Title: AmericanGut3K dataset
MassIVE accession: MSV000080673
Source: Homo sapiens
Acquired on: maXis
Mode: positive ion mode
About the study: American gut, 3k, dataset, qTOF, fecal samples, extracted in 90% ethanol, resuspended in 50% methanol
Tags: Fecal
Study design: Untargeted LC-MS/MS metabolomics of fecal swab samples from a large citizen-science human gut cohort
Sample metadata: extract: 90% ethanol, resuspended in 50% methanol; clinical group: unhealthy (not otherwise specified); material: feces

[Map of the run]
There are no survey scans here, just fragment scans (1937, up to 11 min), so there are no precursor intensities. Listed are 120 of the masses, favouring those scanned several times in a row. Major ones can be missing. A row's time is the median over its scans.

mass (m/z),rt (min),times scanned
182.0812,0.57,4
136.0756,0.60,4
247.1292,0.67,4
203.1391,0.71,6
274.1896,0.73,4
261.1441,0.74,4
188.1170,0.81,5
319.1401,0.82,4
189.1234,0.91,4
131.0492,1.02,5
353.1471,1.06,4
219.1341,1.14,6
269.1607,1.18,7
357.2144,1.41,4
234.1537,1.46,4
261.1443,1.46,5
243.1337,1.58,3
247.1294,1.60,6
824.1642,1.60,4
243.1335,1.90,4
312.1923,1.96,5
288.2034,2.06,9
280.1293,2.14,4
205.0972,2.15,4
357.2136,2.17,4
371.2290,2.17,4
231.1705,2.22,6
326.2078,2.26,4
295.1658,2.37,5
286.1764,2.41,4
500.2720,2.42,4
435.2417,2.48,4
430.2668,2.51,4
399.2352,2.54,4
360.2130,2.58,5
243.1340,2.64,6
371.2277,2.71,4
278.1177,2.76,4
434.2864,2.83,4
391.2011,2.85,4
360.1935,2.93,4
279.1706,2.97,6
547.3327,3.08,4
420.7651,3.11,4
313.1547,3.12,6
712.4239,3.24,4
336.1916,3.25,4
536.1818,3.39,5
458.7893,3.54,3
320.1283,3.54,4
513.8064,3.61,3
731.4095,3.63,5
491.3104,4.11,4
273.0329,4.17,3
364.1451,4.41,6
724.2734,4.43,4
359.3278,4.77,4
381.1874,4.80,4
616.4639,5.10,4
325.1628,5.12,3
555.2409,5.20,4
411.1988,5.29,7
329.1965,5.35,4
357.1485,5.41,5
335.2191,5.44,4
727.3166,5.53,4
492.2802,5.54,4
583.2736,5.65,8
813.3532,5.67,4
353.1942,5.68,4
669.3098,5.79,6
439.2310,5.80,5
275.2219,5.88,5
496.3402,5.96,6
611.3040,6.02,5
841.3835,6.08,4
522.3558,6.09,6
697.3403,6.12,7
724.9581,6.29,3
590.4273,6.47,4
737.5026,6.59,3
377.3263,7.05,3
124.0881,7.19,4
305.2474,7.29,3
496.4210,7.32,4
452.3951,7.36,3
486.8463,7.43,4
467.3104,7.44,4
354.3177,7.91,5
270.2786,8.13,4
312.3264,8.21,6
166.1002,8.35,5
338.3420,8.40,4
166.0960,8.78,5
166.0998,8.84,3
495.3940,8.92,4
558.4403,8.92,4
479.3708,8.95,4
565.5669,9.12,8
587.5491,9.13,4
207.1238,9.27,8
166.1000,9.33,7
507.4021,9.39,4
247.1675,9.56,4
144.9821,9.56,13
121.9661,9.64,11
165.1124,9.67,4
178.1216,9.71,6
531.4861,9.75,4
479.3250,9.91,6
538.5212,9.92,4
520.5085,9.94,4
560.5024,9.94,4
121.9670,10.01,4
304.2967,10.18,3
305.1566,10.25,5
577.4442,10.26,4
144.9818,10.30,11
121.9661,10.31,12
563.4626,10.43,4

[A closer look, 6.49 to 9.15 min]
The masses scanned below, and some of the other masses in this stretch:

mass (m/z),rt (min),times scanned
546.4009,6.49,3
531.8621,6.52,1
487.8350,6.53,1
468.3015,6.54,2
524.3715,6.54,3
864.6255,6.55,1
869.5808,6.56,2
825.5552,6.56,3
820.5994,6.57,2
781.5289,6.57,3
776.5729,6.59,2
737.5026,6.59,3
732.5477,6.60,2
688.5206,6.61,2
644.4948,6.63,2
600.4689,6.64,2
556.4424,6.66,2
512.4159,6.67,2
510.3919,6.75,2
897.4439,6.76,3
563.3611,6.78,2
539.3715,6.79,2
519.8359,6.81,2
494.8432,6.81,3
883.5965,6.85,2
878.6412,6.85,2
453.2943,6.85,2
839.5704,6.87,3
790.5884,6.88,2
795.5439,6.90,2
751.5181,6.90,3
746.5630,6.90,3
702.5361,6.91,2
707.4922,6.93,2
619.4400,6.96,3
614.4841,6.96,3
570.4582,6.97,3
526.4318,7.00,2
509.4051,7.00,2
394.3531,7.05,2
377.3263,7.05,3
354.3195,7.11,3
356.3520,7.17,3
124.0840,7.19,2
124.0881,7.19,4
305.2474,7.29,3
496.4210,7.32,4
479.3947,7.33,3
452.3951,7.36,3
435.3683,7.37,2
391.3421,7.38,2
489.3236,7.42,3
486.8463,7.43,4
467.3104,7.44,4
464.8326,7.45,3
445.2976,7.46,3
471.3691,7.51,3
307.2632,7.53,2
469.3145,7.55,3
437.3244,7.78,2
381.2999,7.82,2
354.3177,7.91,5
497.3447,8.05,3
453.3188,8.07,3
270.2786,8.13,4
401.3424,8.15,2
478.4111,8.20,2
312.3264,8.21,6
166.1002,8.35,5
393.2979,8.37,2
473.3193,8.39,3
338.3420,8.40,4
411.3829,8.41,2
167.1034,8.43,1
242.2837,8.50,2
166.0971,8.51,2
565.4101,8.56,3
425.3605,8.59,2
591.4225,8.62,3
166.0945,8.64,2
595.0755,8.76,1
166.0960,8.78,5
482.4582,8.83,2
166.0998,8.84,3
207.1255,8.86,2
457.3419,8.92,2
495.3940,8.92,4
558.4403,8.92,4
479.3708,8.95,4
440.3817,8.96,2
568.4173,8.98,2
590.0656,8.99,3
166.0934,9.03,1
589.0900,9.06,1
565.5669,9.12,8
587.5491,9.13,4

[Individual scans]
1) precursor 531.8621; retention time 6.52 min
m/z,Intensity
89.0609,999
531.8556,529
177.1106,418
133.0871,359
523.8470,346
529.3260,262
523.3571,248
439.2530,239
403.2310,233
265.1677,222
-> By mass alone: 133.0871 C6H13O3+.

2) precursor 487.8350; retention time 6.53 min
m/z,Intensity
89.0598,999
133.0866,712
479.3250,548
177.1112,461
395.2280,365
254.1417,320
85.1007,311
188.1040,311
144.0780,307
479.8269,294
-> By mass alone: 133.0866 C6H13O3+, 89.0598 C4H9O2+, 85.1007 C6H13+.

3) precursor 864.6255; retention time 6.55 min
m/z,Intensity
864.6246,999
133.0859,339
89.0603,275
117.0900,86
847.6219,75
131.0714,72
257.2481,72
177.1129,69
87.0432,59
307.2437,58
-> Likely formula C42H86O16 ([M+NH4]+, ion C42H90NO16+). (p = 0.71).
Peak assignments: 864.6246: C42H90NO16+ precursor; 307.2437: C23H31+; 257.2481: C16H33O2+; 177.1129: C8H17O4+; 133.0859: C6H13O3+; 131.0714: C6H11O3+; 89.0603: C4H9O2+; 87.0432: C4H7O2+

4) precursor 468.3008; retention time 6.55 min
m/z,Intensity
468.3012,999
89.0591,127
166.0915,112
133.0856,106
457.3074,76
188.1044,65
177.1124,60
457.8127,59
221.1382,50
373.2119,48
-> By mass alone: 89.0591 C4H9O2+.

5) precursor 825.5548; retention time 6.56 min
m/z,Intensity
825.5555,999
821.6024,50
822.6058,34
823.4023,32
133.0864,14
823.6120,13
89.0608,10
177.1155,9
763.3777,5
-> Tentative composition C40H82NaO15+. This ion alone may not settle the call.

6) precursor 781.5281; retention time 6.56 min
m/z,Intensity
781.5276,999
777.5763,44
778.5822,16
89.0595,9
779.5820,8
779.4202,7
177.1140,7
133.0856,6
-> Tentative composition C38H78NaO14+. This ion alone may not settle the call.

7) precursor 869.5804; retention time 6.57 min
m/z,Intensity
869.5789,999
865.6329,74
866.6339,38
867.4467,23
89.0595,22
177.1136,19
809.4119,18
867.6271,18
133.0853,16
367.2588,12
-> Appears at about the same time as scan 3, and the two masses fit one molecule, C42H86O16, as [M+NH4]+ there and [M+Na]+ here. That would make the ion C42H86NaO16+.

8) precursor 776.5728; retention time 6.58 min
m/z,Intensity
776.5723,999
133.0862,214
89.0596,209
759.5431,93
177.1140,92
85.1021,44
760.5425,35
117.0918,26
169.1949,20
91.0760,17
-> Tentative composition C38H82NO14+. (p = 0.88). Class: Organooxygen compounds.
Peak assignments: 776.5723: C38H82NO14+ precursor; 760.5425: C37H78NO14+ (CH4 lost); 759.5431: C38H79O14+ (NH3 lost); 177.1140: C11H15NO+•; 169.1949: C12H25+; 133.0862: C6H13O3+; 117.0918: C6H13O2+; 91.0760: C4H11O2+; 89.0596: C4H9O2+; 85.1021: C6H13+

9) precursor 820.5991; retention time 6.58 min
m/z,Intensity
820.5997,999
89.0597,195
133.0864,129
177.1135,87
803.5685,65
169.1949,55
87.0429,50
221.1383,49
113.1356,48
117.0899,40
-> Tentatively CCCCCCCCCCCCOCCOCCOCCOCCOCCOCCOCCOCCOCCOCCOCCOCCOCCOCCO or a related isomer (C40H82O15, [M+NH4]+). (p = 0.51). Class: Organooxygen compounds.
Structure candidates for C40H82O15 [M+NH4]+, most likely first: CCCCCCCCCCCCOCCOCCOCCOCCOCCOCCOCCOCCOCCOCCOCCOCCOCCOCCO: 0.44; none of these: 0.56
Peak assignments: 820.5997: C40H86NO15+ precursor; 803.5685: C40H83O15+ (NH3 lost); 221.1383: C10H21O5+; 169.1949: C12H25+; 133.0864: C6H13O3+; 89.0597: C4H9O2+

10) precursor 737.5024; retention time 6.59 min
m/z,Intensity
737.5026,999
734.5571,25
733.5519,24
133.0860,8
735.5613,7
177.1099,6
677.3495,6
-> Tentative composition C36H74NaO13+. This ion alone may not settle the call.

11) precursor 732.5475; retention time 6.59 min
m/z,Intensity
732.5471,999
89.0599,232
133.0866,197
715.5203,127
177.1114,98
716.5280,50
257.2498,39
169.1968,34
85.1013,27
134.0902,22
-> Tentatively CCCCCCCCCCCCOCCOCCOCCOCCOCCOCCOCCOCCOCCOCCOCCOCCO or a related isomer (C36H74O13, [M+NH4]+). (p = 0.52). Class: Organooxygen compounds.
Structure candidates for C36H74O13 [M+NH4]+, most likely first: CCCCCCCCCCCCOCCOCCOCCOCCOCCOCCOCCOCCOCCOCCOCCOCCO: 0.42; none of these: 0.58
Peak assignments: 732.5471: C36H78NO13+ precursor; 715.5203: C36H75O13+ (NH3 lost); 177.1114: C8H17O4+; 133.0866: C6H13O3+; 89.0599: C4H9O2+; 85.1013: C6H13+

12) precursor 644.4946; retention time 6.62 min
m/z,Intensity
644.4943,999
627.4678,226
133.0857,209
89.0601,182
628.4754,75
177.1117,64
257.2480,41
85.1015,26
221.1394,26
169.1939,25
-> Tentatively CCCCCCCCCCCCOCCOCCOCCOCCOCCOCCOCCOCCOCCOCCO or a related isomer (C32H66O11, [M+NH4]+). (p = 0.52). Class: Organooxygen compounds.
Peak assignments: 644.4943: C32H70NO11+ precursor; 627.4678: C32H67O11+ (NH3 lost); 257.2480: C16H33O2+; 221.1394: C10H21O5+; 177.1117: C8H17O4+; 133.0857: C6H13O3+; 89.0601: C4H9O2+; 85.1015: C6H13+

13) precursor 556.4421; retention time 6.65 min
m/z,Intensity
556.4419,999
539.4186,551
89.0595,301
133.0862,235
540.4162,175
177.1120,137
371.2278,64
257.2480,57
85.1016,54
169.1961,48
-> Tentatively Octaethylene glycol monododecyl ether, CCCCCCCCCCCCOCCOCCOCCOCCOCCOCCOCCOCCO or a related isomer (C28H58O9, [M+NH4]+). (p = 0.63). Class: Organooxygen compounds.
Peak assignments: 556.4419: C28H62NO9+ precursor; 539.4186: C28H59O9+ (NH3 lost); 371.2278: C16H35O9+ (C12H27N lost); 257.2480: C16H33O2+; 177.1120: C8H17O4+; 169.1961: C12H25+; 133.0862: C6H13O3+; 89.0595: C4H9O2+; 85.1016: C6H13+

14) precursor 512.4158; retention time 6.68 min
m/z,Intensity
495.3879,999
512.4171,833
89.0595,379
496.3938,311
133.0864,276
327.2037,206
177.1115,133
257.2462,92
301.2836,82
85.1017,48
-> Tentatively Dodecylheptaglycol, CCCCCCCCCCCCOCCOCCOCCOCCOCCOCCOCCO or a related isomer (C26H54O8, [M+NH4]+). (p = 0.67). Class: Organooxygen compounds.
Peak assignments: 512.4171: C26H58NO8+ precursor; 495.3879: C26H55O8+ (NH3 lost); 327.2037: C14H31O8+ (C12H27N lost); 257.2462: C16H33O2+; 177.1115: C8H17O4+; 133.0864: C6H13O3+; 89.0595: C4H9O2+; 85.1017: C6H13+

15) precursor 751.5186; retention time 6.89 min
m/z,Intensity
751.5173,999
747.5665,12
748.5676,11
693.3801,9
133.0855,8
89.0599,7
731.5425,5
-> Composition C37H76NaO13+; not identified further. This ion alone may not settle the call.

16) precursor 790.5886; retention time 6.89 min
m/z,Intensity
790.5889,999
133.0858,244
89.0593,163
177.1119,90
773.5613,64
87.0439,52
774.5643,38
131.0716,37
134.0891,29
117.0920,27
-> Likely formula C39H80O14 ([M+NH4]+, ion C39H84NO14+). (p = 0.89). Class: Organooxygen compounds.
Structure candidates for C39H80O14 [M+NH4]+, most likely first: CCCCCCCCCCCCCOCCOCCOCCOCCOCCOCCOCCOCCOCCOCCOCCOCCOCCO: 0.37; CC(C)CCCCCCCCCCOCCOCCOCCOCCOCCOCCOCCOCCOCCOCCOCCOCCOCCO: 0.06; none of these: 0.57
Peak assignments: 790.5889: C39H84NO14+ precursor; 773.5613: C39H81O14+ (NH3 lost); 177.1119: C8H17O4+; 133.0858: C6H13O3+; 117.0920: C6H13O2+; 89.0593: C4H9O2+; 87.0439: C4H7O2+

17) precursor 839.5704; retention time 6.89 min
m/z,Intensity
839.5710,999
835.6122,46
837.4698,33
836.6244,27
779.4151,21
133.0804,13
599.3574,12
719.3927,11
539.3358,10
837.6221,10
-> Tentative composition C41H84NaO15+. This ion alone may not settle the call.

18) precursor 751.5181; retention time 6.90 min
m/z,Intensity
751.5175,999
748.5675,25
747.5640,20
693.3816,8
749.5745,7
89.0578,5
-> Tentative composition C37H76NaO13+. This ion alone may not settle the call.

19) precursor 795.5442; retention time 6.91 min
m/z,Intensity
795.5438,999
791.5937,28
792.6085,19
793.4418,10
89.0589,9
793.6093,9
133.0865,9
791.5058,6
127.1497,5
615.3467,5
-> Appears at about the same time as scan 16, and together they fit one molecule, C39H80O14, as [M+NH4]+ there and [M+Na]+ here. The ion is then C39H80NaO14+.

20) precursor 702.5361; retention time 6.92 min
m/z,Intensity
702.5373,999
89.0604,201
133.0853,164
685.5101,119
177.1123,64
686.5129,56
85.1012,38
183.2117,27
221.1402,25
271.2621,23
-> Tentatively CCCCCCCCCCCCCOCCOCCOCCOCCOCCOCCOCCOCCOCCOCCOCCO or a related isomer (C35H72O12, [M+NH4]+). (p = 0.52). Class: Organooxygen compounds.
Structure candidates for C35H72O12 [M+NH4]+, most likely first: CCCCCCCCCCCCCOCCOCCOCCOCCOCCOCCOCCOCCOCCOCCOCCO: 0.41; CC(C)CCCCCCCCCCOCCOCCOCCOCCOCCOCCOCCOCCOCCOCCOCCO: 0.07; none of these: 0.52
Peak assignments: 702.5373: C35H76NO12+ precursor; 685.5101: C35H73O12+ (NH3 lost); 271.2621: C17H35O2+; 221.1402: C13H19NO2+•; 183.2117: C13H27+; 177.1123: C8H17O4+; 133.0853: C6H13O3+; 89.0604: C4H9O2+; 85.1012: C6H13+

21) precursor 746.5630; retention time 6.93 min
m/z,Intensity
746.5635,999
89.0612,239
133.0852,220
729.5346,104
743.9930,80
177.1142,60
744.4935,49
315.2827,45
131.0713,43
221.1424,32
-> Tentative composition C37H80NO13+.

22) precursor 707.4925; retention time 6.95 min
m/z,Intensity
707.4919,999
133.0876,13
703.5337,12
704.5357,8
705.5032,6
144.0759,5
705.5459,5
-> Appears at about the same time as scan 20, and the two masses fit one molecule, C35H72O12, as [M+NH4]+ there and [M+Na]+ here. That would make the ion C35H72NaO12+.

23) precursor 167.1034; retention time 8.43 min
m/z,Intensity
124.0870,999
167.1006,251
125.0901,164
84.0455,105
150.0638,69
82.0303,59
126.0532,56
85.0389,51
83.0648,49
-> Tentative composition C6H11N6+. This scan alone may not settle the call.

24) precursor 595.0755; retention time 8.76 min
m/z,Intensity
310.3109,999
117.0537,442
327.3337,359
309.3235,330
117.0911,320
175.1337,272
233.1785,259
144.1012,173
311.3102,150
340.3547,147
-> By mass alone: 117.0537 C5H9O3+.

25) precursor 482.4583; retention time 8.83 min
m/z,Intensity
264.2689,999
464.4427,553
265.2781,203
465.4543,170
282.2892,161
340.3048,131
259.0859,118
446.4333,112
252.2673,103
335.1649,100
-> Tentative composition C30H60NO3+. This ion alone may not settle the call. (p = 0.55).
Peak assignments: 446.4333: C30H56NO+ (2 H2O lost); 264.2689: C18H34N+; 252.2673: C17H34N+

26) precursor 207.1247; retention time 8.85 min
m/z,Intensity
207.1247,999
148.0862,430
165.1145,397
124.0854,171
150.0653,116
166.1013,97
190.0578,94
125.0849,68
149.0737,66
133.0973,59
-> Likely formula C10H14N4O ([M+H]+, ion C10H15N4O+). This scan alone may not settle the call. (p = 0.75).
Peak assignments: 207.1247: C10H15N4O+ precursor; 165.1145: C8H13N4+ (C2H2O lost); 150.0653: C7H8N3O+ (C3H7N lost); 148.0862: C8H10N3+ (C2H5NO lost)

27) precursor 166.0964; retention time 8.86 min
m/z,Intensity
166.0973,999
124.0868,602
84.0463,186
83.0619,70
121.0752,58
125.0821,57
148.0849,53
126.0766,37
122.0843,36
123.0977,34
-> Likely formula C8H11N3O ([M+H]+, ion C8H12N3O+). This scan alone may not settle the call. (p = 0.74).
Structure candidates for C8H11N3O [M+H]+, most likely first: N-(2,5-dimethylpyrimidin-4-yl)acetamide, CC(=O)Nc1nc(C)ncc1C (in silico): 0.07; CC(=O)Nc1cnc(C)nc1C (in silico): 0.03; CC(=O)Nc1nc(C)cnc1C (in silico): 0.03; none of these: 0.87
Peak assignments: 166.0973: C8H12N3O+ precursor; 124.0868: C6H10N3+ (C2H2O lost); 121.0752: C7H9N2+ (CH3NO lost)

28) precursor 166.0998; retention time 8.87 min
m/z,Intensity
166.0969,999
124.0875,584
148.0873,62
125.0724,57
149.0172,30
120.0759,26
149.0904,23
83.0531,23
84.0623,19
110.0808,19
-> Likely formula C8H11N3O ([M+H]+, ion C8H12N3O+). (p = 0.84).
Structure candidates for C8H11N3O [M+H]+, most likely first: CC(=O)Nc1ccc(C)c(N)n1 (in silico): 0.05; CC(=O)Nc1nc(N)ccc1C (in silico): 0.05; none of these: 0.90
Peak assignments: 166.0969: C8H12N3O+ precursor; 148.0873: C8H10N3+ (H2O lost); 124.0875: C6H10N3+ (C2H2O lost)

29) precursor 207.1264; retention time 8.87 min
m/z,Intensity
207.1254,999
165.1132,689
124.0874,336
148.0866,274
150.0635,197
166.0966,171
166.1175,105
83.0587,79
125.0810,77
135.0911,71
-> No confident match or formula.

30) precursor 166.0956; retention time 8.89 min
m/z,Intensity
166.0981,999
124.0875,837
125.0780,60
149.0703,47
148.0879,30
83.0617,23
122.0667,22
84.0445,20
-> Ranked ion formulas (unconfirmed): C6H13N3NaO+ 0.20.

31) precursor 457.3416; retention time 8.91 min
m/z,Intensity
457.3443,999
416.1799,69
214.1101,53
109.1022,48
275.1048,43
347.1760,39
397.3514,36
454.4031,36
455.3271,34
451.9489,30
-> Tentative composition C28H45N2O3+. This scan alone may not settle the call.

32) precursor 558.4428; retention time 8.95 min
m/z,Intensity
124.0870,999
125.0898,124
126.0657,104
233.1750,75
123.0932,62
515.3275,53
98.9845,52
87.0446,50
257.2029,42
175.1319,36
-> By mass alone: 126.0657 C5H8N3O+, 87.0446 C4H7O2+.

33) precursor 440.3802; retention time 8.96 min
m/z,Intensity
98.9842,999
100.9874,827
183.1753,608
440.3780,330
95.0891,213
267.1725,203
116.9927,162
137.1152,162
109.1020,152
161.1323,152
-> By mass alone: 161.1323 C12H17+, 109.1020 C8H13+.

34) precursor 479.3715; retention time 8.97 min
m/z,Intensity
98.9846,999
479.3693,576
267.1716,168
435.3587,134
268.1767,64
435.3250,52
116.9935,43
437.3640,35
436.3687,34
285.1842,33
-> Tentative composition C27H52NaO5+.

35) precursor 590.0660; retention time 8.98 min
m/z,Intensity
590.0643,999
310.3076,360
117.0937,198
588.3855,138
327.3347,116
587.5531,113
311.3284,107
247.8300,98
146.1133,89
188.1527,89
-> Likely inorganic or metal-containing ion. This scan alone may not settle the call. (p = 0.75)

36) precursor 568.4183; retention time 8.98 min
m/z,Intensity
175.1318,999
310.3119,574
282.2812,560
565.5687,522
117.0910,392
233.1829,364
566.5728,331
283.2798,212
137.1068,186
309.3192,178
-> Tentative composition C32H58NO7+. This scan alone may not settle the call.

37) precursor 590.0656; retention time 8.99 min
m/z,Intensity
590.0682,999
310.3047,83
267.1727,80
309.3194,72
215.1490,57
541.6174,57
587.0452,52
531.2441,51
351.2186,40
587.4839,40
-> Likely inorganic or metal-containing ion. This scan alone may not settle the call. (p = 0.78)

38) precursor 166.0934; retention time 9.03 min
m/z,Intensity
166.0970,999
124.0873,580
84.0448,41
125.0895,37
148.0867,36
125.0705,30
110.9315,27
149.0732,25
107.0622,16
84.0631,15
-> Tentative composition C10H13O2+. What was isolated is the M+1 isotope of that ion.

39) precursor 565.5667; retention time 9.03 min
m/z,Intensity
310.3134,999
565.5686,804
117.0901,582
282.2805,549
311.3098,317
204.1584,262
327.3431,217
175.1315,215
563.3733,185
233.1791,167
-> Tentative composition C36H73N2O2+.

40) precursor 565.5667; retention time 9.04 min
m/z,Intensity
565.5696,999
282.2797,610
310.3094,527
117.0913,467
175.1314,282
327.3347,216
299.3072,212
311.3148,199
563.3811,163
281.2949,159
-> [M+H]+ of C36H72N2O2; probably N-[2-(hexadecanoylamino)ethyl]octadecanamide, CCCCCCCCCCCCCCCCCC(=O)NCCNC(=O)CCCCCCCCCCCCCCC or a near isomer. (p = 0.74). Class: Fatty Acyls.
Peak assignments: 565.5696: C36H73N2O2+ precursor; 310.3094: C20H40NO+; 299.3072: C18H39N2O+; 282.2797: C18H36NO+; 281.2949: C18H37N2+; 117.0913: C6H13O2+

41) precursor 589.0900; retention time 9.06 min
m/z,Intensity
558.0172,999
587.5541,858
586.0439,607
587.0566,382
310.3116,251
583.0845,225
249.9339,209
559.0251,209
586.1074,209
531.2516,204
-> No confident match or formula.

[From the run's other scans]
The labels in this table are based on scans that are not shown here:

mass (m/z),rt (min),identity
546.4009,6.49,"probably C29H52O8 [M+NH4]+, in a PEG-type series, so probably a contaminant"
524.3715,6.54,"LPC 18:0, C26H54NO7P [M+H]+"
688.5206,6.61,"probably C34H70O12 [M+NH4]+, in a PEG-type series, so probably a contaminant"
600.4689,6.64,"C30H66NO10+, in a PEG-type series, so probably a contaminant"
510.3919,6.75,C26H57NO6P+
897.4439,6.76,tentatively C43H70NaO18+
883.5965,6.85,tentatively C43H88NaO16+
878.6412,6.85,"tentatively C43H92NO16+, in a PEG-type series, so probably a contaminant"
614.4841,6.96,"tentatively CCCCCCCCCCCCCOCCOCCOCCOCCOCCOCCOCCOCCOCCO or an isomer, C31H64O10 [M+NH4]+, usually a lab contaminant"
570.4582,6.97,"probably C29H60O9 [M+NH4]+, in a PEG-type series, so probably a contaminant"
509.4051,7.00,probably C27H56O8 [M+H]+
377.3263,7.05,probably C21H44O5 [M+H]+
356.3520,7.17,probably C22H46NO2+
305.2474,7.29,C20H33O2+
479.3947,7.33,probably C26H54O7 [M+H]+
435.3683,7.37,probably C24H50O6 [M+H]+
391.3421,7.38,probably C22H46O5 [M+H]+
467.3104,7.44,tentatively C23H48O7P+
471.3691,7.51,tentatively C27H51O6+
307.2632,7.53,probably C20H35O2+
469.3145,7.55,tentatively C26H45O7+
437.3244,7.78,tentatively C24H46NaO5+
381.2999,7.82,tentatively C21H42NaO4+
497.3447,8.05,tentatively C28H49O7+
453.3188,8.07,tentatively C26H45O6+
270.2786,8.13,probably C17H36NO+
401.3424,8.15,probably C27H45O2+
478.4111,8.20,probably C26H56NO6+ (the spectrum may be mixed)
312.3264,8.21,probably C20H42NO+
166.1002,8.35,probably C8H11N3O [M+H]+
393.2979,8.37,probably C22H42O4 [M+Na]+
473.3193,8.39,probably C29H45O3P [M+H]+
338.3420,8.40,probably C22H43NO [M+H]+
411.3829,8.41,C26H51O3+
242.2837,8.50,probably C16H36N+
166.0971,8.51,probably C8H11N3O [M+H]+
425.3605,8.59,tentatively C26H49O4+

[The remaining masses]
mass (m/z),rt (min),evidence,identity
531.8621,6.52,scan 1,unknown
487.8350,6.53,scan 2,unknown
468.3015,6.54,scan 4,unknown
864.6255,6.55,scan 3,"probably C42H86O16 [M+NH4]+, in a PEG-type series, so probably a contaminant"
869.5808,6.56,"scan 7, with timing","probably [M+Na]+ of the molecule that gives 864.6255 (C42H86O16), in a PEG-type series, so probably a contaminant"
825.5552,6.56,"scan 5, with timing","probably [M+Na]+ of the molecule that gives 820.5994 (C40H82O15), usually a lab contaminant"
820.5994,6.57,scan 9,"tentatively CCCCCCCCCCCCOCCOCCOCCOCCOCCOCCOCCOCCOCCOCCOCCOCCOCCOCCO or an isomer, C40H82O15 [M+NH4]+, usually a lab contaminant"
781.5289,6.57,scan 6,tentatively C38H78NaO14+
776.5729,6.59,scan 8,"tentatively C38H82NO14+, in a PEG-type series, so probably a contaminant"
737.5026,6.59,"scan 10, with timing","probably [M+Na]+ of the molecule that gives 732.5477 (C36H74O13), usually a lab contaminant"
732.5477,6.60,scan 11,"tentatively CCCCCCCCCCCCOCCOCCOCCOCCOCCOCCOCCOCCOCCOCCOCCOCCO or an isomer, C36H74O13 [M+NH4]+, usually a lab contaminant"
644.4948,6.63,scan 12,"tentatively CCCCCCCCCCCCOCCOCCOCCOCCOCCOCCOCCOCCOCCOCCO or an isomer, C32H66O11 [M+NH4]+, usually a lab contaminant"
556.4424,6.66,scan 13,"tentatively Octaethylene glycol monododecyl ether or an isomer, C28H58O9 [M+NH4]+, usually a lab contaminant"
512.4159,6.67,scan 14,"tentatively Dodecylheptaglycol or an isomer, C26H54O8 [M+NH4]+, usually a lab contaminant"
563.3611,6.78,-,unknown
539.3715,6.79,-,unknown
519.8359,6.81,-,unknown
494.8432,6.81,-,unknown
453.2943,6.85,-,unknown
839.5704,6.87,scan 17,tentatively C41H84NaO15+
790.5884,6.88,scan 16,"probably C39H80O14 [M+NH4]+, in a PEG-type series, so probably a contaminant"
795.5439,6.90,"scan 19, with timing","probably [M+Na]+ of the molecule that gives 790.5884 (C39H80O14), in a PEG-type series, so probably a contaminant"
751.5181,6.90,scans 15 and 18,probably C37H76NaO13+
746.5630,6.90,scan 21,"tentatively C37H80NO13+, in a PEG-type series, so probably a contaminant"
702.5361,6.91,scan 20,"tentatively CCCCCCCCCCCCCOCCOCCOCCOCCOCCOCCOCCOCCOCCOCCOCCO or an isomer, C35H72O12 [M+NH4]+, usually a lab contaminant"
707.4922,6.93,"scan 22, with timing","probably [M+Na]+ of the molecule that gives 702.5361 (C35H72O12), usually a lab contaminant"
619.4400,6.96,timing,"probably [M+Na]+ of the molecule that gives 614.4841 (tentatively CCCCCCCCCCCCCOCCOCCOCCOCCOCCOCCOCCOCCOCCO or an isomer), usually a lab contaminant"
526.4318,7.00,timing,probably [M+NH4]+ of the molecule that gives 509.4051 (C27H56O8)
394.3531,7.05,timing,probably [M+NH4]+ of the molecule that gives 377.3263 (C21H44O5)
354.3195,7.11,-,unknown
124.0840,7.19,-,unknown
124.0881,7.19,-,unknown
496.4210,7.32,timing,probably [M+NH4]+ of the molecule that gives 479.3947 (C26H54O7)
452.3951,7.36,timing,probably [M+NH4]+ of the molecule that gives 435.3683 (C24H50O6)
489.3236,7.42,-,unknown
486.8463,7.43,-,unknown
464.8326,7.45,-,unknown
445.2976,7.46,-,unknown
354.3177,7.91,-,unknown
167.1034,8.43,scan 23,tentatively C6H11N6+
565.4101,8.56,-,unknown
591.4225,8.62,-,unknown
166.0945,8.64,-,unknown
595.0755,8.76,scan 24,unknown
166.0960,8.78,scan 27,probably C8H11N3O [M+H]+
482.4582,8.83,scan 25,tentatively C30H60NO3+
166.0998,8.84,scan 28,probably C8H11N3O [M+H]+
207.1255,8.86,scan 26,probably C10H14N4O [M+H]+
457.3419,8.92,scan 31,tentatively C28H45N2O3+
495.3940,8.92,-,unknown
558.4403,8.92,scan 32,unknown
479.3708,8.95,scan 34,tentatively C27H52NaO5+
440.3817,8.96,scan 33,unknown
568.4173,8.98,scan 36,tentatively C32H58NO7+
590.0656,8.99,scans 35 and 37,probably an inorganic or metal-containing ion
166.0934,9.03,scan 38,perhaps an isotope peak of C10H13O2+
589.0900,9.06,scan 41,unknown
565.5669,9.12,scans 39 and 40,"likely N-[2-(hexadecanoylamino)ethyl]octadecanamide or an isomer, C36H72N2O2 [M+H]+, usually a lab contaminant"
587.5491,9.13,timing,"probably [M+Na]+ of the molecule that gives 565.5669 (likely N-[2-(hexadecanoylamino)ethyl]octadecanamide or an isomer), usually a lab contaminant"

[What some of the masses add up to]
- At 6.55 min, 2 masses probably come from one molecule, C42H86O16, in a PEG-type series, so probably a contaminant: 864.6255 [M+NH4]+ and 869.5808 [M+Na]+.
- At 6.57 min, 2 masses probably come from one molecule, tentatively CCCCCCCCCCCCOCCOCCOCCOCCOCCOCCOCCOCCOCCOCCOCCOCCOCCOCCO or an isomer (C40H82O15), usually a lab contaminant: 820.5994 [M+NH4]+ and 825.5552 [M+Na]+.
- At 6.60 min, 2 masses probably come from one molecule, tentatively CCCCCCCCCCCCOCCOCCOCCOCCOCCOCCOCCOCCOCCOCCOCCOCCO or an isomer (C36H74O13), usually a lab contaminant: 732.5477 [M+NH4]+ and 737.5026 [M+Na]+.
- At 6.88 min, 2 masses probably come from one molecule, C39H80O14, in a PEG-type series, so probably a contaminant: 790.5884 [M+NH4]+ and 795.5439 [M+Na]+.
- At 6.91 min, 2 masses probably come from one molecule, tentatively CCCCCCCCCCCCCOCCOCCOCCOCCOCCOCCOCCOCCOCCOCCOCCO or an isomer (C35H72O12), usually a lab contaminant: 702.5361 [M+NH4]+ and 707.4922 [M+Na]+.
- At 6.96 min, 2 masses probably come from one molecule, tentatively CCCCCCCCCCCCCOCCOCCOCCOCCOCCOCCOCCOCCOCCO or an isomer (C31H64O10), usually a lab contaminant: 614.4841 [M+NH4]+ and 619.4400 [M+Na]+.
- At 7.00 min, 2 masses probably come from one molecule, C27H56O8: 509.4051 [M+H]+ and 526.4318 [M+NH4]+.
- At 7.05 min, 2 masses probably come from one molecule, C21H44O5: 377.3263 [M+H]+ and 394.3531 [M+NH4]+.
- At 7.33 min, 2 masses probably come from one molecule, C26H54O7: 479.3947 [M+H]+ and 496.4210 [M+NH4]+.
- At 7.37 min, 2 masses probably come from one molecule, C24H50O6: 435.3683 [M+H]+ and 452.3951 [M+NH4]+.
- At 9.12 min, 2 masses probably come from one molecule, likely N-[2-(hexadecanoylamino)ethyl]octadecanamide or an isomer (C36H72N2O2), usually a lab contaminant: 565.5669 [M+H]+ and 587.5491 [M+Na]+.